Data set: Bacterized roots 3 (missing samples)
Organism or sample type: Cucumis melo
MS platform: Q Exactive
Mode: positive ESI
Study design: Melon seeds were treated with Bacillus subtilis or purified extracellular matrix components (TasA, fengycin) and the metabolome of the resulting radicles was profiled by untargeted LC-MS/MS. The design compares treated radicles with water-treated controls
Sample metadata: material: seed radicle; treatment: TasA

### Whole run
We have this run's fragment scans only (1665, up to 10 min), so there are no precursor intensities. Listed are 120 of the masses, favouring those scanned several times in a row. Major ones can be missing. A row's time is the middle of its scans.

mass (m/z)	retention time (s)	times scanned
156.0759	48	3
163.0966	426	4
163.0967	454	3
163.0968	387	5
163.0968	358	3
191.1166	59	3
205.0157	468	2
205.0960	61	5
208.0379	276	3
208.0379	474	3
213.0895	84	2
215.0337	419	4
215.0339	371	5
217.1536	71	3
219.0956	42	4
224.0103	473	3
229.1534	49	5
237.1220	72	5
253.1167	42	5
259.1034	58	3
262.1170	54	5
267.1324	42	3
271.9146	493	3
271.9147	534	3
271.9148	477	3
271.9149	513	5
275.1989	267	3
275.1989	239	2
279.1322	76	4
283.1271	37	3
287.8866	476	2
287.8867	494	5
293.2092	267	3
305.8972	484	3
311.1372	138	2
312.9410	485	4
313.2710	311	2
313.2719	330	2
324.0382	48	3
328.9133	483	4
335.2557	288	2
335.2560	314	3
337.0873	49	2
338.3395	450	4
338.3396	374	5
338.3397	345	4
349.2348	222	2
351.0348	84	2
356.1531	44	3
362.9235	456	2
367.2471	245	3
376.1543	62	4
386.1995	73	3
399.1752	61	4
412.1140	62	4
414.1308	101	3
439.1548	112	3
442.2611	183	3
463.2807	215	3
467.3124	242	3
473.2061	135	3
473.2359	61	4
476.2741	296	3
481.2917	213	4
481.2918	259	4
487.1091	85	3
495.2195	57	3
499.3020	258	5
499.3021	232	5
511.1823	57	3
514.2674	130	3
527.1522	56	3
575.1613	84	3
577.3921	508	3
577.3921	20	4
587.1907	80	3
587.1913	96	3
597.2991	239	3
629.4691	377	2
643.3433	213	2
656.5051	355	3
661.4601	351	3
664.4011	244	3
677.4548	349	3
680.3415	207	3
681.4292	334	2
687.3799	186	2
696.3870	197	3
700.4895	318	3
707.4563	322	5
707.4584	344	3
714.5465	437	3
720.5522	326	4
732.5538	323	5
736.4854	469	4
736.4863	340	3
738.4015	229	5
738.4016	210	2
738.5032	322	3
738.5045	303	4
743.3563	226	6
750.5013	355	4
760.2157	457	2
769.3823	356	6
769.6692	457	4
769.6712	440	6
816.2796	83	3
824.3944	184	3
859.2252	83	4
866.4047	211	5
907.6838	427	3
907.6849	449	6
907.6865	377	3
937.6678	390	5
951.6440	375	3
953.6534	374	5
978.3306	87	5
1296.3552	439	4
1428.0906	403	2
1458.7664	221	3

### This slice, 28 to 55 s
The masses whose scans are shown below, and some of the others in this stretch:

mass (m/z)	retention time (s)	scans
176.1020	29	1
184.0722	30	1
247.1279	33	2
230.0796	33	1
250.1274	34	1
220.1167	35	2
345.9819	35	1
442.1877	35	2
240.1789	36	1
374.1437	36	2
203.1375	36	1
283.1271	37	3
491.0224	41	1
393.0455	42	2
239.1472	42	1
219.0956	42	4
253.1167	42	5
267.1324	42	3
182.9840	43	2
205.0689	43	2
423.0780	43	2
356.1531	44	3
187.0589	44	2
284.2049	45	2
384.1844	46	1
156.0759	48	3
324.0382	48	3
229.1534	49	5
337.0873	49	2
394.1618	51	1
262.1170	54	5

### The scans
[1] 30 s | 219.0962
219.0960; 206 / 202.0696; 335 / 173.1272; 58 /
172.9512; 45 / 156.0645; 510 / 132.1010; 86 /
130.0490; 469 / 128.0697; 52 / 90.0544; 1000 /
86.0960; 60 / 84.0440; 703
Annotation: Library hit: Gamma-Glutamylalanine; C8H14N2O5; [M+H]+; NC(CCC(=O)NC(C)C(=O)O)C(=O)O. Compound class: Carboxylic acids and derivatives.
Peak formulas, by exact mass:
m/z 219.0960 precursor
m/z 202.0696 C8H12NO5+
m/z 156.0645 C7H10NO3+
m/z 130.0490 C5H8NO3+
m/z 128.0697 C6H10NO2+
m/z 90.0544 C3H8NO2+
m/z 84.0440 C4H6NO+

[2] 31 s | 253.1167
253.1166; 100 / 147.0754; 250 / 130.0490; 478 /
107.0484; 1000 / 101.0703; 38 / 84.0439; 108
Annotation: Composition C12H17N2O4+; not identified further.
Peak formulas, by exact mass:
m/z 253.1166 precursor
m/z 147.0754 C5H11N2O3+
m/z 130.0490 C5H8NO3+
m/z 107.0484 C7H7O+
m/z 84.0439 C4H6NO+

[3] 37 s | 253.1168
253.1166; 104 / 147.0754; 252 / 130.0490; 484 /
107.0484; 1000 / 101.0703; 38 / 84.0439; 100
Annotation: Composition C12H17N2O4+; not identified further. Class: Carboxylic acids and derivatives.
Peak formulas, by exact mass:
m/z 253.1166 precursor
m/z 147.0754 C5H11N2O3+
m/z 130.0490 C5H8NO3+
m/z 107.0484 C7H7O+
m/z 84.0439 C4H6NO+

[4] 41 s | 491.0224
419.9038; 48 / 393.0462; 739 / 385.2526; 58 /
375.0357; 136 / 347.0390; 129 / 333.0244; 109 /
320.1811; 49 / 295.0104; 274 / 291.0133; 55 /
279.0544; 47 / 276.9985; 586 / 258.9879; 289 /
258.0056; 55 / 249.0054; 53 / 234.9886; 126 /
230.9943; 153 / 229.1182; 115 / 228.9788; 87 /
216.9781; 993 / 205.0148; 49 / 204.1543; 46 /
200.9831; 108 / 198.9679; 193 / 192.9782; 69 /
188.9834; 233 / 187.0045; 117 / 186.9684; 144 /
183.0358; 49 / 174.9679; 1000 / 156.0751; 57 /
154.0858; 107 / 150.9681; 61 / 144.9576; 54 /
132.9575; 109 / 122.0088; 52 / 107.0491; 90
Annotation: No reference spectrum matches. No formula scored well. Neutral losses: H3PO4 to 393.0462. Fragments with one fitting formula: 156.0751 C6H10N3O2+, 154.0858 C8H12NO2+, 107.0491 C7H7O+.

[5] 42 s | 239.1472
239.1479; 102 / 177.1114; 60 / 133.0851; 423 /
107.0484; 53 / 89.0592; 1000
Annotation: Likely pentaethylene glycol, OCCOCCOCCOCCOCCO (C10H22O6, [M+H]+). Class: Organooxygen compounds.
Peak formulas, by exact mass:
m/z 239.1479 precursor
m/z 177.1114 C8H17O4+ from *CCOCCOCCOCCO
m/z 133.0851 C6H13O3+ from *CCOCCOCCO
m/z 107.0484 C7H7O+
m/z 89.0592 C4H9O2+ from *CCOCCO
Chance of each structure for C10H22O6 [M+H]+:
pentaethylene glycol, OCCOCCOCCOCCOCCO, p=89%
not listed, p=11%

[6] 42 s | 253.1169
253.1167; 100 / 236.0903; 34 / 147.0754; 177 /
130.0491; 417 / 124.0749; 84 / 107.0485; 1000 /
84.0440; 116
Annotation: C12H17N2O4+; most likely C12H16N2O4 as [M+H]+. No structure assigned.
Peak formulas, by exact mass:
m/z 253.1167 precursor
m/z 147.0754 C5H11N2O3+
m/z 130.0491 C5H8NO3+
m/z 124.0749 C7H10NO+
m/z 107.0485 C7H7O+
m/z 84.0440 C4H6NO+
Chance of each structure for C12H16N2O4 [M+H]+:
NC(CCC(=O)NCc1ccc(O)cc1)C(=O)O, p=42%
NC(CCC(=O)NCc1ccccc1O)C(=O)O, p=7%
not listed, p=51%

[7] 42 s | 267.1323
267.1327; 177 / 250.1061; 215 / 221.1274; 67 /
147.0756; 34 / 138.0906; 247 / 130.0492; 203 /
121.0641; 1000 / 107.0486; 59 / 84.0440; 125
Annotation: Likely gamma-glutamyltyramine, NC(CCC(=O)NCCc1ccc(O)cc1)C(=O)O (C13H18N2O4, [M+H]+). Class: Carboxylic acids and derivatives.
Peak formulas, by exact mass:
m/z 267.1327 precursor
m/z 250.1061 C13H16NO4+
m/z 221.1274 C12H17N2O2+
m/z 138.0906 C8H12NO+ from *NCCc1ccc(O)cc1
m/z 130.0492 C5H8NO3+ from *C(=O)CCC(N)C(=O)O
m/z 121.0641 C8H9O+ from *CCc1ccc(O)cc1
m/z 107.0486 C7H7O+ hydroxybenzyl
m/z 84.0440 C4H6NO+
Chance of each structure for C13H18N2O4 [M+H]+:
gamma-glutamyltyramine, NC(CCC(=O)NCCc1ccc(O)cc1)C(=O)O, p=72%
NC(=O)CCC(NCCc1ccc(O)cc1)C(=O)O, p=3%
not listed, p=25%

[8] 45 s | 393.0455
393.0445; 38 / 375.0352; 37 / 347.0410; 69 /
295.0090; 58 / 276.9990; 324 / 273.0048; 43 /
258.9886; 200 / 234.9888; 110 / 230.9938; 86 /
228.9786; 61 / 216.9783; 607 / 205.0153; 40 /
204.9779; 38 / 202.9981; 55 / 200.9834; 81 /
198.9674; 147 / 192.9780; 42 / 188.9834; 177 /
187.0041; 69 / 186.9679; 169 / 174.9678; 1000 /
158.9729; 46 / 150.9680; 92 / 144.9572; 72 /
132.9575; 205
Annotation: Reads as iron adduct ion (FeC13H21O10+).

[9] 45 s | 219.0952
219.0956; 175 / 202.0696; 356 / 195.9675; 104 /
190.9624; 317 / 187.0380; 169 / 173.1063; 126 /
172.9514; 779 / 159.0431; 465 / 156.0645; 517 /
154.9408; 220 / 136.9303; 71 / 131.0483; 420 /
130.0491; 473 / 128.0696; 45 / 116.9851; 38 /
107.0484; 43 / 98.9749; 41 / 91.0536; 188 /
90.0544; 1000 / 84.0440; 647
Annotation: C8H15N2O5+; most likely C8H14N2O5 as [M+H]+. No structure assigned. Class: Carboxylic acids and derivatives.
Peak formulas, by exact mass:
m/z 219.0956 precursor
m/z 202.0696 C8H12NO5+
m/z 156.0645 C7H10NO3+
m/z 130.0491 C5H8NO3+
m/z 128.0696 C6H10NO2+
m/z 107.0484 C7H7O+
m/z 91.0536 C7H7+
m/z 90.0544 C3H8NO2+
m/z 84.0440 C4H6NO+
Chance of each structure for C8H14N2O5 [M+H]+:
CC(NC(=O)CCC(N)C(=O)O)C(=O)O, p=46%
not listed, p=54%

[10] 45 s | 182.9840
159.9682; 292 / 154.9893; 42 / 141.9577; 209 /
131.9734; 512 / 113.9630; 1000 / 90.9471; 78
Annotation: Likely inorganic or metal-containing ion.

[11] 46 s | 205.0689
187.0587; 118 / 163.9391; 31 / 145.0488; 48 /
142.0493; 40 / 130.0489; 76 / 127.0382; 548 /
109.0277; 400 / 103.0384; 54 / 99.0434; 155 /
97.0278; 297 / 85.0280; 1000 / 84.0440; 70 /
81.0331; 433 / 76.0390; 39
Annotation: Composition C8H13O6+; not identified further.
Peak formulas, by exact mass:
m/z 187.0587 C8H11O5+
m/z 145.0488 C6H9O4+
m/z 127.0382 C6H7O3+
m/z 109.0277 C6H5O2+
m/z 103.0384 C4H7O3+
m/z 99.0434 C5H7O2+
m/z 97.0278 C5H5O2+
m/z 85.0280 C4H5O2+
m/z 81.0331 C5H5O+

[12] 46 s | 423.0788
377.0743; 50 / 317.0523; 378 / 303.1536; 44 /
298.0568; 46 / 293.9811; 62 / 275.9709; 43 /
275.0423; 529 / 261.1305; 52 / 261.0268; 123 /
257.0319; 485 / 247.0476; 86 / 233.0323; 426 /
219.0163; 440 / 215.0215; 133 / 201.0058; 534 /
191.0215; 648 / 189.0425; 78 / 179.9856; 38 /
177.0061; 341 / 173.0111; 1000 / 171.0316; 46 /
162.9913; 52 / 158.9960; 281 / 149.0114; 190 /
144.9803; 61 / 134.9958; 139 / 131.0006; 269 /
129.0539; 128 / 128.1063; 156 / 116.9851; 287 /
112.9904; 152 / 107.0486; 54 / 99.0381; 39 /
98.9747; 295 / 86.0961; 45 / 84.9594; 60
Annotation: Likely metal adduct ion.

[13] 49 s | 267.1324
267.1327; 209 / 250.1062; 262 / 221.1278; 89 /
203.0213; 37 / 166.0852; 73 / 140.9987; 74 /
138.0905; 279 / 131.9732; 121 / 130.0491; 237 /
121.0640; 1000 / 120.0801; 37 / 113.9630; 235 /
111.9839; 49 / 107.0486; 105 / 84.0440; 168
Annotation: Tentatively gamma-glutamyltyramine, NC(CCC(=O)NCCc1ccc(O)cc1)C(=O)O (C13H18N2O4, [M+H]+). Class: Carboxylic acids and derivatives.
Peak formulas, by exact mass:
m/z 267.1327 precursor
m/z 250.1062 C13H16NO4+
m/z 221.1278 C12H17N2O2+
m/z 166.0852 C9H12NO2+
m/z 138.0905 C8H12NO+
m/z 130.0491 C5H8NO3+
m/z 121.0640 C8H9O+
m/z 107.0486 C7H7O+
m/z 84.0440 C4H6NO+
Chance of each structure for C13H18N2O4 [M+H]+:
gamma-glutamyltyramine, NC(CCC(=O)NCCc1ccc(O)cc1)C(=O)O, p=68%
NC(=O)CCC(NCCc1ccc(O)cc1)C(=O)O, p=3%
not listed, p=29%

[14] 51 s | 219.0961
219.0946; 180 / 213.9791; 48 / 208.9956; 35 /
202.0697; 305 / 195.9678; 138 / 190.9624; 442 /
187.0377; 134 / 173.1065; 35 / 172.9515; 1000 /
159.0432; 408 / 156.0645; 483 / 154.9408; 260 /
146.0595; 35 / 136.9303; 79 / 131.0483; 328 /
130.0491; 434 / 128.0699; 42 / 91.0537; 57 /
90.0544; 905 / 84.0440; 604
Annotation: C8H15N2O5+; most likely C8H14N2O5 as [M+H]+. No structure assigned. Class: Carboxylic acids and derivatives.
Peak formulas, by exact mass:
m/z 219.0946 precursor
m/z 202.0697 C8H12NO5+
m/z 156.0645 C7H10NO3+
m/z 130.0491 C5H8NO3+
m/z 128.0699 C6H10NO2+
m/z 91.0537 C7H7+
m/z 90.0544 C3H8NO2+
m/z 84.0440 C4H6NO+
Chance of each structure for C8H14N2O5 [M+H]+:
CC(NC(=O)CCC(N)C(=O)O)C(=O)O, p=46%
not listed, p=54%

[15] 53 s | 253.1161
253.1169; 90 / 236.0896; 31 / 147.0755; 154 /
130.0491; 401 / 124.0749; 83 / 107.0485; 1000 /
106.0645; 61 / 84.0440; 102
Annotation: C12H17N2O4+; most likely C12H16N2O4 as [M+H]+. No structure assigned.
Peak formulas, by exact mass:
m/z 253.1169 precursor
m/z 147.0755 C5H11N2O3+
m/z 130.0491 C5H8NO3+
m/z 124.0749 C7H10NO+
m/z 107.0485 C7H7O+
m/z 106.0645 C7H8N+
m/z 84.0440 C4H6NO+
Chance of each structure for C12H16N2O4 [M+H]+:
NC(CCC(=O)NCc1ccc(O)cc1)C(=O)O, p=42%
NC(CCC(=O)NCc1ccccc1O)C(=O)O, p=7%
not listed, p=51%

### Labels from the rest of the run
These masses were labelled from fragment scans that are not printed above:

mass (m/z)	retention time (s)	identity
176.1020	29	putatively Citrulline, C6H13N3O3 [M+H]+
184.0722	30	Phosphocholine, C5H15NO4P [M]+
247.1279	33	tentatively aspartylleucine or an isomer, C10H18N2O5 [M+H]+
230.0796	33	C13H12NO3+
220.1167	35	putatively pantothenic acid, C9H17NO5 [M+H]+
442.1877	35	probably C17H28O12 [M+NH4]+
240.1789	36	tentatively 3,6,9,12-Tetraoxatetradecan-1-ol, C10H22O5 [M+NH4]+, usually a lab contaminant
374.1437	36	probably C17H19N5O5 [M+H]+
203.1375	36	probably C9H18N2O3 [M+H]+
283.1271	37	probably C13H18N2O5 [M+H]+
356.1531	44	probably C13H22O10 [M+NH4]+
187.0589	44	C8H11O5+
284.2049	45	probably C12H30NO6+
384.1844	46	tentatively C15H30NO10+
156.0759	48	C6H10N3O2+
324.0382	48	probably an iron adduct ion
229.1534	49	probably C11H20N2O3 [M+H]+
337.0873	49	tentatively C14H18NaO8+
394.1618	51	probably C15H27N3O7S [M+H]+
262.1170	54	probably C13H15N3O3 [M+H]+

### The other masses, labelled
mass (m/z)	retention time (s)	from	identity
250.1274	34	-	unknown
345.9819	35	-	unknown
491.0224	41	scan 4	unknown
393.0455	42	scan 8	probably an iron adduct ion
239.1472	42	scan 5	likely pentaethylene glycol, C10H22O6 [M+H]+, usually a lab contaminant
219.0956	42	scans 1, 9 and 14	putatively Gamma-Glutamylalanine, C8H14N2O5 [M+H]+
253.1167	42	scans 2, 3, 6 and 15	probably C12H16N2O4 [M+H]+
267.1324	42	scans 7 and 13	likely gamma-glutamyltyramine, C13H18N2O4 [M+H]+
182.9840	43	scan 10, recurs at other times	probably an inorganic or metal-containing ion (perhaps background, or a peak's tail)
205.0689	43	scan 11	C8H13O6+
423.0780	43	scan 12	probably a metal adduct ion